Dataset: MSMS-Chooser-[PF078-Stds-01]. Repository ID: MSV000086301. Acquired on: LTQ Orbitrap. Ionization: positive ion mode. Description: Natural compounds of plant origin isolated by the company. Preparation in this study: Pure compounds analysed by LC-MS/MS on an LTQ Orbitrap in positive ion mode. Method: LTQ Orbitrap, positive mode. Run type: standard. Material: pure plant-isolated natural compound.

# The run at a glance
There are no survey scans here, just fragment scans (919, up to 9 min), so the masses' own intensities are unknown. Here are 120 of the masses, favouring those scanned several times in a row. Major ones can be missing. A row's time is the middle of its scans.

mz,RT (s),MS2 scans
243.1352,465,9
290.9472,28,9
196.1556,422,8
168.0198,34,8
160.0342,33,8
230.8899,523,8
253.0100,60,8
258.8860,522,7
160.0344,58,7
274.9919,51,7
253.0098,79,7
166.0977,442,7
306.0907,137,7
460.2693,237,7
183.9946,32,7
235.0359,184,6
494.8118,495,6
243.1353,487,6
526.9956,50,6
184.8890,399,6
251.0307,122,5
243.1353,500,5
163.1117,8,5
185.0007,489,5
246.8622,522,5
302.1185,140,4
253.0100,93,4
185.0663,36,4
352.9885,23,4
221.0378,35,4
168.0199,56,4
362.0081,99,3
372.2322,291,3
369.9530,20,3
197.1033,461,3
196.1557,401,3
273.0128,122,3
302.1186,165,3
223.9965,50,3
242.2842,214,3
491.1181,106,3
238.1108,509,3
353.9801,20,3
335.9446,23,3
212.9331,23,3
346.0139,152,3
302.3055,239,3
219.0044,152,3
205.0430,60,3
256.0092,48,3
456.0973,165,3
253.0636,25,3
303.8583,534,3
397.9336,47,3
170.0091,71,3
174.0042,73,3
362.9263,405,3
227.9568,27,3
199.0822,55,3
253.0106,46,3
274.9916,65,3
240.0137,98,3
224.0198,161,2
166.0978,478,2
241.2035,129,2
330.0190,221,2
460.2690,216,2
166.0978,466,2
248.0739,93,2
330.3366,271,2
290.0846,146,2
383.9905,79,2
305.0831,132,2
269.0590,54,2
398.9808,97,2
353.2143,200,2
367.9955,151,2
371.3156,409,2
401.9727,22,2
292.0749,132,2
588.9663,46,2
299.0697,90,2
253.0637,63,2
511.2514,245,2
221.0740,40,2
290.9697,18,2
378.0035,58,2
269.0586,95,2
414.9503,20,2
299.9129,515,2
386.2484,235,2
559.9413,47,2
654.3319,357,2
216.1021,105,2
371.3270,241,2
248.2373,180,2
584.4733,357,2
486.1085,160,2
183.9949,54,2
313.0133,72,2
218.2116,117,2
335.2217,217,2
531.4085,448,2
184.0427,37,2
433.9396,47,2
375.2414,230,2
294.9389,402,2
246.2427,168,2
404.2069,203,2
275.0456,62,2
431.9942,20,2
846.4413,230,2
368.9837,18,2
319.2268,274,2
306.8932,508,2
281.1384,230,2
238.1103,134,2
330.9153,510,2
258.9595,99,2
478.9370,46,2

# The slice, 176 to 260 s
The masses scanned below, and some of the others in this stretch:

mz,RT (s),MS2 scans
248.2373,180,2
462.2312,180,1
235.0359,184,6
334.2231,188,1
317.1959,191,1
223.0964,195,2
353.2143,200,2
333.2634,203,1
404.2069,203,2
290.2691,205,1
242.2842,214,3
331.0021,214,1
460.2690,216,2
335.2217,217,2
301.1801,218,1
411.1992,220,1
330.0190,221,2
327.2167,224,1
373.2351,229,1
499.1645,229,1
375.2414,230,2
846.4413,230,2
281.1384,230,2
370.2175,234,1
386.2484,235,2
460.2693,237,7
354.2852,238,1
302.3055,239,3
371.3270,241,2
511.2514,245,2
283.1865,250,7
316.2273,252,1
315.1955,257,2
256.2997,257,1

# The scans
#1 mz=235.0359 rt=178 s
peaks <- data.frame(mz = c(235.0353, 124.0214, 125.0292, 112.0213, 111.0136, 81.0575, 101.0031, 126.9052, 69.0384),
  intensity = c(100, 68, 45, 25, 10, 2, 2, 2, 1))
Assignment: Likely formula C11H10N2S2 ([M+H]+, ion C11H11N2S2+). (p = 0.98).
Assigned peaks:
  111.0136 = C5H5NS+•
  112.0213 = C5H6NS+ loss of C6H5NS
  124.0214 = C6H6NS+ loss of C5H5NS
  125.0292 = C6H7NS+•
  235.0353 = C11H11N2S2+ precursor

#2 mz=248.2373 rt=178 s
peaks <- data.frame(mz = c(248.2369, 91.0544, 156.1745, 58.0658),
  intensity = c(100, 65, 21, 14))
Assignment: Composition C17H30N+; not identified further. (p = 1.00). Class: Benzene and substituted derivatives.
Assigned peaks:
  58.0658 = C3H8N+ loss of C14H22
  91.0544 = C7H7+ loss of C10H23N
  156.1745 = C10H22N+ loss of C7H8
  248.2369 = C17H30N+ precursor

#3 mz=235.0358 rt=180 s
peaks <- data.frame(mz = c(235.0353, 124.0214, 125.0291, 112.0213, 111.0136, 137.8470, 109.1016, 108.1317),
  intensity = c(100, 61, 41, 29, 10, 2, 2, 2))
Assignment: Likely formula C11H10N2S2 ([M+H]+, ion C11H11N2S2+). (p = 0.98).
Assigned peaks:
  111.0136 = C5H5NS+•
  112.0213 = C5H6NS+ loss of C6H5NS
  124.0214 = C6H6NS+ loss of C5H5NS
  125.0291 = C6H7NS+•
  235.0353 = C11H11N2S2+ precursor

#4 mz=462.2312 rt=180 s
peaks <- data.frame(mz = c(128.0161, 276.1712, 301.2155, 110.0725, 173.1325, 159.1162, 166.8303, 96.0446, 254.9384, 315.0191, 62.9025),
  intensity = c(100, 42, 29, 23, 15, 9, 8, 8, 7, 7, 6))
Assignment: Small ions: 173.1325 C13H17+, 159.1162 C12H15+. Tentative formulas, best first: C25H36NO5S+, score 0.30.

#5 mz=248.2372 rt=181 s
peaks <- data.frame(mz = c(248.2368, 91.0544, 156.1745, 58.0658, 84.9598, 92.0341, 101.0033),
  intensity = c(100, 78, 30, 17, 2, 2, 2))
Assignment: Composition C17H30N+; not identified further. (p = 1.00).
Assigned peaks:
  58.0658 = C3H8N+ loss of C14H22
  91.0544 = C7H7+ loss of C10H23N
  156.1745 = C10H22N+ loss of C7H8
  248.2368 = C17H30N+ precursor

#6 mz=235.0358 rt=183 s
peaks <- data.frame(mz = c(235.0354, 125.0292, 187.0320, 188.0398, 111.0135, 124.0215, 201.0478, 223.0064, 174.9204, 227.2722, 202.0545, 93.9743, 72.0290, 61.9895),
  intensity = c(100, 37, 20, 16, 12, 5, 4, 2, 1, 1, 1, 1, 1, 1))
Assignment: Likely formula C11H10N2S2 ([M+H]+, ion C11H11N2S2+). (p = 0.97).
Assigned peaks:
  111.0135 = C5H5NS+•
  124.0215 = C6H6NS+ loss of C5H5NS
  125.0292 = C6H7NS+•
  187.0320 = C10H7N2S+ loss of CH4S
  188.0398 = C10H8N2S+•
  201.0478 = C11H9N2S+ loss of H2S
  235.0354 = C11H11N2S2+ precursor

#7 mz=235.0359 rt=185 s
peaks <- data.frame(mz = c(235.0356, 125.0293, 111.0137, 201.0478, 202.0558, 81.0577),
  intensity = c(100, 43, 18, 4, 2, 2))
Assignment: Likely formula C11H10N2S2 ([M+H]+, ion C11H11N2S2+). (p = 0.99).
Assigned peaks:
  111.0137 = C5H5NS+•
  125.0293 = C6H7NS+•
  201.0478 = C11H9N2S+ loss of H2S
  235.0356 = C11H11N2S2+ precursor

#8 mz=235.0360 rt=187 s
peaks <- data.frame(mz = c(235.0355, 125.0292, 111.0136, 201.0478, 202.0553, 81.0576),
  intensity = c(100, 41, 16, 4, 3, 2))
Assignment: Likely formula C11H10N2S2 ([M+H]+, ion C11H11N2S2+). (p = 0.99).
Assigned peaks:
  111.0136 = C5H5NS+•
  125.0292 = C6H7NS+•
  201.0478 = C11H9N2S+ loss of H2S
  235.0355 = C11H11N2S2+ precursor

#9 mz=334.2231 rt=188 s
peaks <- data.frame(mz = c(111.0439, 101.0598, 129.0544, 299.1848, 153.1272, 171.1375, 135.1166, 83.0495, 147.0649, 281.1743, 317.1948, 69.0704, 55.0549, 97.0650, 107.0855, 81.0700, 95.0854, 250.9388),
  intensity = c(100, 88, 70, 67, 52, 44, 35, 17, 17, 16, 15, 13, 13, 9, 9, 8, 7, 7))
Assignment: Likely formula C16H28O6 ([M+NH4]+, ion C16H32NO6+). (p = 0.98).
Chance of each structure for C16H28O6 [M+NH4]+:
  O=C(O)CCCCCCCCCOC(=O)CCCCC(=O)O (in silico) (0.17)
  not listed (0.83)
Assigned peaks:
  55.0549 = C4H7+
  69.0704 = C5H9+
  81.0700 = C6H9+
  83.0495 = C5H7O+
  95.0854 = C7H11+
  97.0650 = C6H9O+
  101.0598 = C5H9O2+
  107.0855 = C8H11+
  111.0439 = C6H7O2+
  129.0544 = C6H9O3+
  135.1166 = C10H15+
  147.0649 = C6H11O4+ loss of C10H21NO2
  153.1272 = C10H17O+ loss of C6H15NO5
  171.1375 = C10H19O2+ loss of C6H13NO4
  281.1743 = C16H25O4+ loss of 2 H2O + NH3
  299.1848 = C16H27O5+ loss of H2O + NH3
  317.1948 = C16H29O6+ loss of NH3

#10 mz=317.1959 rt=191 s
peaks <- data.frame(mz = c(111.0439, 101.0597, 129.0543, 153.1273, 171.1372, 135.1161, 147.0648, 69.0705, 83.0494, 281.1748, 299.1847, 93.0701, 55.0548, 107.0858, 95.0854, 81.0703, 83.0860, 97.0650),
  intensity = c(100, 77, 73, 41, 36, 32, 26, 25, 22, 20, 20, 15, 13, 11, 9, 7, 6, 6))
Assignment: Elutes with scan 9, and together they fit one molecule, C16H28O6, as [M+NH4]+ there and [M+H]+ here. So this ion is probably C16H29O6+.
Assigned peaks:
  55.0548 = C4H7+
  69.0705 = C5H9+
  81.0703 = C6H9+
  83.0494 = C5H7O+
  83.0860 = C6H11+
  93.0701 = C7H9+
  95.0854 = C7H11+
  97.0650 = C6H9O+
  101.0597 = C5H9O2+
  107.0858 = C8H11+
  129.0543 = C6H9O3+ loss of C10H20O3
  135.1161 = C10H15+ loss of C6H14O6
  147.0648 = C6H11O4+ loss of C10H18O2
  153.1273 = C10H17O+ loss of C6H12O5
  281.1748 = C16H25O4+ loss of 2 H2O
  299.1847 = C16H27O5+ loss of H2O

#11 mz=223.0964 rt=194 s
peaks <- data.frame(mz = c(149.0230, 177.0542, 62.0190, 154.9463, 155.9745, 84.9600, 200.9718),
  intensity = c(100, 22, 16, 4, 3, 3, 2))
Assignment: Best structure, with high confidence: Diethyl phthalate, CCOC(=O)c1ccccc1C(=O)OCC (C12H14O4, [M+H]+). (p = 0.90). Class: Benzene and substituted derivatives.
Chance of each structure for C12H14O4 [M+H]+:
  Diethyl phthalate, CCOC(=O)c1ccccc1C(=O)OCC (0.90)
  3,3-diethoxy-2-benzofuran-1-one, CCOC1(OCC)OC(=O)c2ccccc21 (0.05)
  not listed (0.05)
Assigned peaks:
  149.0230 = C8H5O3+ loss of C4H10O
  177.0542 = C10H9O3+ loss of C2H6O

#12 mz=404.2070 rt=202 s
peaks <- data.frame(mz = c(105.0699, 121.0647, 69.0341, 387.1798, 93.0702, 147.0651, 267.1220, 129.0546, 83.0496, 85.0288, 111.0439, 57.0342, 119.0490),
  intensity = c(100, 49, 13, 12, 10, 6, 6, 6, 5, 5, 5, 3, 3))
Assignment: Likely formula C22H26O6 ([M+NH4]+, ion C22H30NO6+). (p = 0.98).
Chance of each structure for C22H26O6 [M+NH4]+:
  Cc1ccc(C2OC3COC(c4ccc(C)cc4)OC3C(C(O)CO)O2)cc1 (0.47)
  Cc1ccc(C2OCC(C(O)C(O)C3COC(c4ccc(C)cc4)O3)O2)cc1 (0.09)
  Cc1ccccc1C1OC2COC(c3ccccc3C)OC2C(C(O)CO)O1 (0.04)
  Cc1ccc(C2OCC(C3OC(c4ccc(C)cc4)OC3C(O)CO)O2)cc1 (0.03)
  not listed (0.37)
Assigned peaks:
  69.0341 = C4H5O+
  83.0496 = C5H7O+
  85.0288 = C4H5O2+
  93.0702 = C7H9+
  105.0699 = C8H9+
  111.0439 = C6H7O2+
  121.0647 = C8H9O+
  129.0546 = C6H9O3+
  147.0651 = C6H11O4+
  267.1220 = C14H19O5+ loss of C8H11NO
  387.1798 = C22H27O6+ loss of NH3

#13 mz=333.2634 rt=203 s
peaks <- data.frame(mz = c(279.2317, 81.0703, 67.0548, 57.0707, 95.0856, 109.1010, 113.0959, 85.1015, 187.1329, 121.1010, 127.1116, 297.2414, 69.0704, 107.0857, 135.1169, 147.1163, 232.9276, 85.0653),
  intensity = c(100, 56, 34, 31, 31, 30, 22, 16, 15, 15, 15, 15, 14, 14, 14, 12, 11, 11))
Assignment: Likely formula C18H36O5 ([M+H]+, ion C18H37O5+). (p = 0.95).
Chance of each structure for C18H36O5 [M+H]+:
  9,11,12-trihydroxyoctadecanoic acid, CCCCCCC(O)C(O)CC(O)CCCCCCCC(=O)O (0.09)
  10,11,12-trihydroxyoctadecanoic acid, CCCCCCC(O)C(O)C(O)CCCCCCCCC(=O)O (0.06)
  9,10,12-trihydroxyoctadecanoic acid, CCCCCCC(O)CC(O)C(O)CCCCCCCC(=O)O (0.05)
  not listed (0.80)
Assigned peaks:
  57.0707 = C4H9+
  67.0548 = C5H7+
  69.0704 = C5H9+
  81.0703 = C6H9+
  85.0653 = C5H9O+
  85.1015 = C6H13+
  95.0856 = C7H11+
  107.0857 = C8H11+
  109.1010 = C8H13+
  113.0959 = C7H13O+
  121.1010 = C9H13+
  127.1116 = C8H15O+
  135.1169 = C10H15+
  147.1163 = C11H15+
  187.1329 = C10H19O3+ loss of C8H18O2
  279.2317 = C18H31O2+ loss of 3 H2O
  297.2414 = C18H33O3+ loss of 2 H2O

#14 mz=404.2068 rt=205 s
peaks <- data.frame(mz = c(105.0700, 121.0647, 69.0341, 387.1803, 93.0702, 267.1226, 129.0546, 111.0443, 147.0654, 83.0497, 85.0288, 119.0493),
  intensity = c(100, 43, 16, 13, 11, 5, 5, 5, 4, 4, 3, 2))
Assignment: Likely formula C22H26O6 ([M+NH4]+, ion C22H30NO6+). (p = 0.97).
Chance of each structure for C22H26O6 [M+NH4]+:
  Cc1ccc(C2OC3COC(c4ccc(C)cc4)OC3C(C(O)CO)O2)cc1 (0.47)
  Cc1ccc(C2OCC(C(O)C(O)C3COC(c4ccc(C)cc4)O3)O2)cc1 (0.09)
  Cc1ccccc1C1OC2COC(c3ccccc3C)OC2C(C(O)CO)O1 (0.04)
  Cc1ccc(C2OCC(C3OC(c4ccc(C)cc4)OC3C(O)CO)O2)cc1 (0.03)
  not listed (0.37)
Assigned peaks:
  69.0341 = C4H5O+
  83.0497 = C5H7O+
  93.0702 = C7H9+
  105.0700 = C8H9+
  111.0443 = C6H7O2+
  121.0647 = C8H9O+
  129.0546 = C6H9O3+
  147.0654 = C6H11O4+
  267.1226 = C14H19O5+ loss of C8H11NO
  387.1803 = C22H27O6+ loss of NH3

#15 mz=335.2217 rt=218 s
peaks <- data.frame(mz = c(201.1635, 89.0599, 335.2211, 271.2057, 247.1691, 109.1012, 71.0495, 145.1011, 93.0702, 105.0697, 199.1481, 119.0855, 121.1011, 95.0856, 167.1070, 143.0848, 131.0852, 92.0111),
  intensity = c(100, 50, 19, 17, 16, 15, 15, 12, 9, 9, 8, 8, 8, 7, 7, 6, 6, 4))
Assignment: Likely formula C20H30O4 ([M+H]+, ion C20H31O4+). (p = 0.95).
Chance of each structure for C20H30O4 [M+H]+:
  CC(C)C1(O)C=C2C(=O)CC3C(C)(C(=O)O)CCCC3(C)C2CC1 (0.08)
  CC1(C(=O)O)CCCC2(C)C3CC4OC(C)(C)C4(O)C=C3CCC12 (0.04)
  not listed (0.88)
Assigned peaks:
  71.0495 = C4H7O+
  93.0702 = C7H9+
  95.0856 = C7H11+
  105.0697 = C8H9+
  109.1012 = C8H13+
  119.0855 = C9H11+
  121.1011 = C9H13+
  131.0852 = C10H11+
  143.0848 = C11H11+ loss of C9H20O4
  145.1011 = C11H13+ loss of C9H18O4
  167.1070 = C10H15O2+ loss of C10H16O2
  199.1481 = C15H19+ loss of C5H12O4
  201.1635 = C15H21+ loss of C5H10O4
  247.1691 = C16H23O2+ loss of C4H8O2
  271.2057 = C19H27O+ loss of CH2O2 + H2O
  335.2211 = C20H31O4+ precursor

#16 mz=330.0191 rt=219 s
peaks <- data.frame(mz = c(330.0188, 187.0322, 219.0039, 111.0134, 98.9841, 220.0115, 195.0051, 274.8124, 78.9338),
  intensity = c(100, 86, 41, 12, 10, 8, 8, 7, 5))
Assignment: Best ion formula, uncertain: C15H12N3S3+. (p = 0.66).
Assigned peaks:
  111.0134 = C5H5NS+•
  187.0322 = C10H7N2S+ loss of C5H5NS2
  195.0051 = C8H7N2S2+ loss of C7H5NS
  219.0039 = C10H7N2S2+ loss of C5H5NS
  330.0188 = C15H12N3S3+ precursor

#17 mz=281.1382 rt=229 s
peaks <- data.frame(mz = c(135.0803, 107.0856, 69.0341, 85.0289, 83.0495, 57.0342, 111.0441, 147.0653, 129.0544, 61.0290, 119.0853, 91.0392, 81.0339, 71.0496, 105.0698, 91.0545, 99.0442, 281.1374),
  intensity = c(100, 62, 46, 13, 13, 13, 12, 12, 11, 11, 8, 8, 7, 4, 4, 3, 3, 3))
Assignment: Composition C15H21O5+; not identified further. (p = 1.00).
Chance of each structure for C15H22O6 [M+H-H2O]+:
  Cc1ccc(C2OC(CO)C(O)C(C(O)CO)O2)cc1C (0.27)
  Cc1ccc(C2OCC(O)C(C(O)C(O)CO)O2)cc1C (0.09)
  Cc1ccc(C2OCC(O)C(C(O)C(O)CO)O2)c(C)c1 (0.07)
  not listed (0.57)
Assigned peaks:
  57.0342 = C3H5O+
  61.0290 = C2H5O2+
  69.0341 = C4H5O+
  81.0339 = C5H5O+
  83.0495 = C5H7O+ loss of C10H14O4
  85.0289 = C4H5O2+ loss of C11H16O3
  91.0392 = C3H7O3+ loss of C12H14O2
  107.0856 = C8H11+ loss of C7H10O5
  111.0441 = C6H7O2+ loss of C9H14O3
  119.0853 = C9H11+ loss of C6H10O5
  129.0544 = C6H9O3+ loss of C9H12O2
  135.0803 = C9H11O+ loss of C6H10O4
  147.0653 = C6H11O4+ loss of C9H10O
  281.1374 = C15H21O5+ precursor

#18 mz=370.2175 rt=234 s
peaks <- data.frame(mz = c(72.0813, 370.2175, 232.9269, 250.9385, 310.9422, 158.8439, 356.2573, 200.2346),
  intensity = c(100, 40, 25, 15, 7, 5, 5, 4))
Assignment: Small ions: 72.0813 C4H10N+. Tentative formulas, best first: C26H28NO+, score 0.15.

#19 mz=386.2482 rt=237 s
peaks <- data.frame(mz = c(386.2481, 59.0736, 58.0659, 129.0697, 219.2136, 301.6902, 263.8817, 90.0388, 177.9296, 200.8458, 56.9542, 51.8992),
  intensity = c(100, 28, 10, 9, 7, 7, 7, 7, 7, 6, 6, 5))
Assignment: Tentative formulas, best first: C27H32NO+, score 0.55. Top candidate: [M+H]+ of C27H31NO. Under C27H32NO+: fragment formulas: 129.0697 C10H9+, 58.0659 C3H8N+.

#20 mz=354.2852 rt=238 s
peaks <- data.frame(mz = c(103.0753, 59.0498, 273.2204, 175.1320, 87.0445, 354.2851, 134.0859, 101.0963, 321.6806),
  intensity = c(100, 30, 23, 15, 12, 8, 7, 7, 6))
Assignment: Likely formula C17H36O6 ([M+NH4]+, ion C17H40NO6+). (p = 0.91).
Chance of each structure for C17H36O6 [M+NH4]+:
  CCCCOCCOCCOCOCCOCCOCCCC (0.42)
  not listed (0.58)
Assigned peaks:
  59.0498 = C3H7O+
  87.0445 = C4H7O2+
  101.0963 = C6H13O+
  103.0753 = C5H11O2+
  175.1320 = C9H19O3+
  354.2851 = C17H40NO6+ precursor

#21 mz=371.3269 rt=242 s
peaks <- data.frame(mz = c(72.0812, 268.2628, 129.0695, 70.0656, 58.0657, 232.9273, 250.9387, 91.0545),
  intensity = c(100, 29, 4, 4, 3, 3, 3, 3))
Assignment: Composition C21H43N2O3+; not identified further. (p = 0.99).
Assigned peaks:
  72.0812 = C4H10N+
  129.0695 = C10H9+
  268.2628 = C17H34NO+ loss of C4H9NO2

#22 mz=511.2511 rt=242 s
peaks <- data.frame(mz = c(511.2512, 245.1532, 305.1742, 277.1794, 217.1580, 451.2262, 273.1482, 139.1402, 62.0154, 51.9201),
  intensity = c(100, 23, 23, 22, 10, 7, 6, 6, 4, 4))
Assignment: Tentative formulas, best first: C21H39N2O12+, score 0.10.

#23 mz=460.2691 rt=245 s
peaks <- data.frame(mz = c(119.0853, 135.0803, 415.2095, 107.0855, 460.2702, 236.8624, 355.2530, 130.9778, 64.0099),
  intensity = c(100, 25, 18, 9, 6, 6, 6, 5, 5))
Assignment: Losses from the precursor: C2H7N to 415.2095. Small ions: 119.0853 C9H11+, 107.0855 C8H11+. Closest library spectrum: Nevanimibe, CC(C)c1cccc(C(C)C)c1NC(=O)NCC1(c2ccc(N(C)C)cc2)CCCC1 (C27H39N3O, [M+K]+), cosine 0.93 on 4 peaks; too weak to name it.

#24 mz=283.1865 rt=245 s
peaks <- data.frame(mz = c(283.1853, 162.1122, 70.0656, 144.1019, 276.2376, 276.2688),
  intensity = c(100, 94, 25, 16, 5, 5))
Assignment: Likely Bis-tris propane, OCC(CO)(CO)NCCCNC(CO)(CO)CO (C11H26N2O6, [M+H]+). (p = 0.73).
Chance of each structure for C11H26N2O6 [M+H]+:
  Bis-tris propane, OCC(CO)(CO)NCCCNC(CO)(CO)CO (0.73)
  not listed (0.27)
Assigned peaks:
  70.0656 = C4H8N+
  144.1019 = C7H14NO2+
  162.1122 = C7H16NO3+ loss of C4H11NO3
  283.1853 = C11H27N2O6+ precursor

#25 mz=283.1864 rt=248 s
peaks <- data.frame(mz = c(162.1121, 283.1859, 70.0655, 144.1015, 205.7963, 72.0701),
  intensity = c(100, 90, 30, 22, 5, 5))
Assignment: Likely Bis-tris propane, OCC(CO)(CO)NCCCNC(CO)(CO)CO (C11H26N2O6, [M+H]+). (p = 0.73).
Chance of each structure for C11H26N2O6 [M+H]+:
  Bis-tris propane, OCC(CO)(CO)NCCCNC(CO)(CO)CO (0.73)
  not listed (0.27)
Assigned peaks:
  70.0655 = C4H8N+
  144.1015 = C7H14NO2+
  162.1121 = C7H16NO3+ loss of C4H11NO3
  283.1859 = C11H27N2O6+ precursor

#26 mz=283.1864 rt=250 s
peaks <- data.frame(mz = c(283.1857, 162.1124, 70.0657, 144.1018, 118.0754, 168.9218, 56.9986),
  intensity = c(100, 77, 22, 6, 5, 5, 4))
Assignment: Likely Bis-tris propane, OCC(CO)(CO)NCCCNC(CO)(CO)CO (C11H26N2O6, [M+H]+). (p = 0.72).
Chance of each structure for C11H26N2O6 [M+H]+:
  Bis-tris propane, OCC(CO)(CO)NCCCNC(CO)(CO)CO (0.72)
  not listed (0.28)
Assigned peaks:
  70.0657 = C4H8N+
  144.1018 = C7H14NO2+
  162.1124 = C7H16NO3+ loss of C4H11NO3
  283.1857 = C11H27N2O6+ precursor

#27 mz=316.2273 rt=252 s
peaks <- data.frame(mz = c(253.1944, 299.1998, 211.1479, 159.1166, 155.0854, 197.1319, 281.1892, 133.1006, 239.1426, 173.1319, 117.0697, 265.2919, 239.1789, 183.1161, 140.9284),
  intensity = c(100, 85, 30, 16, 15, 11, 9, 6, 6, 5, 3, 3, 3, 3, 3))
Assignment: Composition C20H30NO2+; not identified further. (p = 1.00).
Assigned peaks:
  133.1006 = C10H13+ loss of C10H17NO2
  155.0854 = C12H11+ loss of C8H19NO2
  159.1166 = C12H15+ loss of C8H15NO2
  173.1319 = C13H17+ loss of C7H13NO2
  197.1319 = C15H17+ loss of C5H13NO2
  211.1479 = C16H19+ loss of C4H11NO2
  239.1426 = C17H19O+
  253.1944 = C19H25+ loss of CH5NO2
  281.1892 = C20H25O+ loss of H2O + NH3
  299.1998 = C20H27O2+ loss of NH3

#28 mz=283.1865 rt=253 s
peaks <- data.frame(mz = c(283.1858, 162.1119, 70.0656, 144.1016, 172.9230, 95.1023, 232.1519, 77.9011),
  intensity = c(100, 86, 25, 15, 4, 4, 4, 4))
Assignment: Likely Bis-tris propane, OCC(CO)(CO)NCCCNC(CO)(CO)CO (C11H26N2O6, [M+H]+). (p = 0.72).
Chance of each structure for C11H26N2O6 [M+H]+:
  Bis-tris propane, OCC(CO)(CO)NCCCNC(CO)(CO)CO (0.72)
  not listed (0.28)
Assigned peaks:
  70.0656 = C4H8N+
  144.1016 = C7H14NO2+
  162.1119 = C7H16NO3+ loss of C4H11NO3
  283.1858 = C11H27N2O6+ precursor

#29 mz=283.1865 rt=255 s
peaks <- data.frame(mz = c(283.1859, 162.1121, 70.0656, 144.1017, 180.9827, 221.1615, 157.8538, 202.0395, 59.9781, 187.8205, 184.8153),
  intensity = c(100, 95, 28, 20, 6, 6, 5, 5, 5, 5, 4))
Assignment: Likely Bis-tris propane, OCC(CO)(CO)NCCCNC(CO)(CO)CO (C11H26N2O6, [M+H]+). (p = 0.71).
Chance of each structure for C11H26N2O6 [M+H]+:
  Bis-tris propane, OCC(CO)(CO)NCCCNC(CO)(CO)CO (0.71)
  not listed (0.29)
Assigned peaks:
  70.0656 = C4H8N+
  144.1017 = C7H14NO2+
  162.1121 = C7H16NO3+ loss of C4H11NO3
  283.1859 = C11H27N2O6+ precursor

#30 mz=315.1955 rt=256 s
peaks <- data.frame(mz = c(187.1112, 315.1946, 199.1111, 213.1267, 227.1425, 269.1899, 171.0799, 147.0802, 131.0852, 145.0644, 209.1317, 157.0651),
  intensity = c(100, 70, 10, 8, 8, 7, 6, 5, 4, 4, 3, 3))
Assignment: [M+H]+, C20H26O3, CC(C)c1ccc2c(c1)C(=O)CC1C(C)(C(=O)O)CCCC21C, 1,4a-dimethyl-9-oxo-7-propan-2-yl-3,4,10,10a-tetrahydro-2H-phenanthrene-1-carboxylic acid [level 2].
Assigned peaks:
  131.0852 = C10H11+ loss of C10H16O3
  145.0644 = C10H9O+ loss of C10H18O2
  147.0802 = C10H11O+ loss of C10H16O2
  171.0799 = C12H11O+ loss of C8H16O2
  187.1112 = C13H15O+ loss of C7H12O2
  199.1111 = C14H15O+ loss of C6H12O2
  209.1317 = C16H17+ loss of C4H10O3
  213.1267 = C15H17O+ loss of C5H10O2
  227.1425 = C16H19O+ loss of C4H8O2
  269.1899 = C19H25O+ loss of CH2O2
  315.1946 = C20H27O3+ precursor

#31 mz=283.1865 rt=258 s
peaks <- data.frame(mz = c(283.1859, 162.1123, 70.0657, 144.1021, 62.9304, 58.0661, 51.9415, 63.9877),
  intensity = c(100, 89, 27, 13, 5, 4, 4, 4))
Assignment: Likely Bis-tris propane, OCC(CO)(CO)NCCCNC(CO)(CO)CO (C11H26N2O6, [M+H]+). (p = 0.72).
Chance of each structure for C11H26N2O6 [M+H]+:
  Bis-tris propane, OCC(CO)(CO)NCCCNC(CO)(CO)CO (0.72)
  not listed (0.28)
Assigned peaks:
  58.0661 = C3H8N+
  70.0657 = C4H8N+
  144.1021 = C7H14NO2+
  162.1123 = C7H16NO3+ loss of C4H11NO3
  283.1859 = C11H27N2O6+ precursor

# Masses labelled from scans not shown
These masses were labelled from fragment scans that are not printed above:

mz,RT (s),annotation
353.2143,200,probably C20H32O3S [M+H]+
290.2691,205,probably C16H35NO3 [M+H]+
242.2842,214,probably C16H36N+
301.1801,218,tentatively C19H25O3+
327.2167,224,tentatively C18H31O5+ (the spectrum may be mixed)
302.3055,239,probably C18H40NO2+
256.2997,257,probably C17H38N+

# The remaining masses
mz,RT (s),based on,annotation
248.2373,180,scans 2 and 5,C17H30N+
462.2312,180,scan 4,unknown
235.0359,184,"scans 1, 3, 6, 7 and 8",probably C11H10N2S2 [M+H]+
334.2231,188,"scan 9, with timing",probably [M+NH4]+ of the molecule that gives 317.1959 (C16H28O6)
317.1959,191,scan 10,probably C16H28O6 [M+H]+
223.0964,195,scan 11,"Diethyl phthalate, C12H14O4 [M+H]+, usually a lab contaminant"
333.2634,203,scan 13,probably C18H36O5 [M+H]+
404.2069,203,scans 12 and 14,probably C22H26O6 [M+NH4]+
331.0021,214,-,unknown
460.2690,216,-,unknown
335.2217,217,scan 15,probably C20H30O4 [M+H]+
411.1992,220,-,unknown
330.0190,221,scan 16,tentatively C15H12N3S3+
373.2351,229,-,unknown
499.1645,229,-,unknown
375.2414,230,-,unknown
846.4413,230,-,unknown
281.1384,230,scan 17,C15H21O5+
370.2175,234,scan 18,unknown
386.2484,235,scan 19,unknown
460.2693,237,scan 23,unknown
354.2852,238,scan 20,probably C17H36O6 [M+NH4]+
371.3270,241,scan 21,C21H43N2O3+
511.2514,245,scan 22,unknown
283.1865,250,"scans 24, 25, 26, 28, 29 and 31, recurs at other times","likely Bis-tris propane, C11H26N2O6 [M+H]+, usually a lab contaminant (perhaps background, or a peak's tail)"
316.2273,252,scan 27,C20H30NO2+
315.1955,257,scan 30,"putatively 1,4a-dimethyl-9-oxo-7-propan-2-yl-3,4,10,10a-tetrahydro-2H-phenanthrene-1-carboxylic acid, C20H26O3 [M+H]+"

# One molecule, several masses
- At 191 s, 2 masses probably come from one molecule, C16H28O6: 317.1959 [M+H]+ and 334.2231 [M+NH4]+.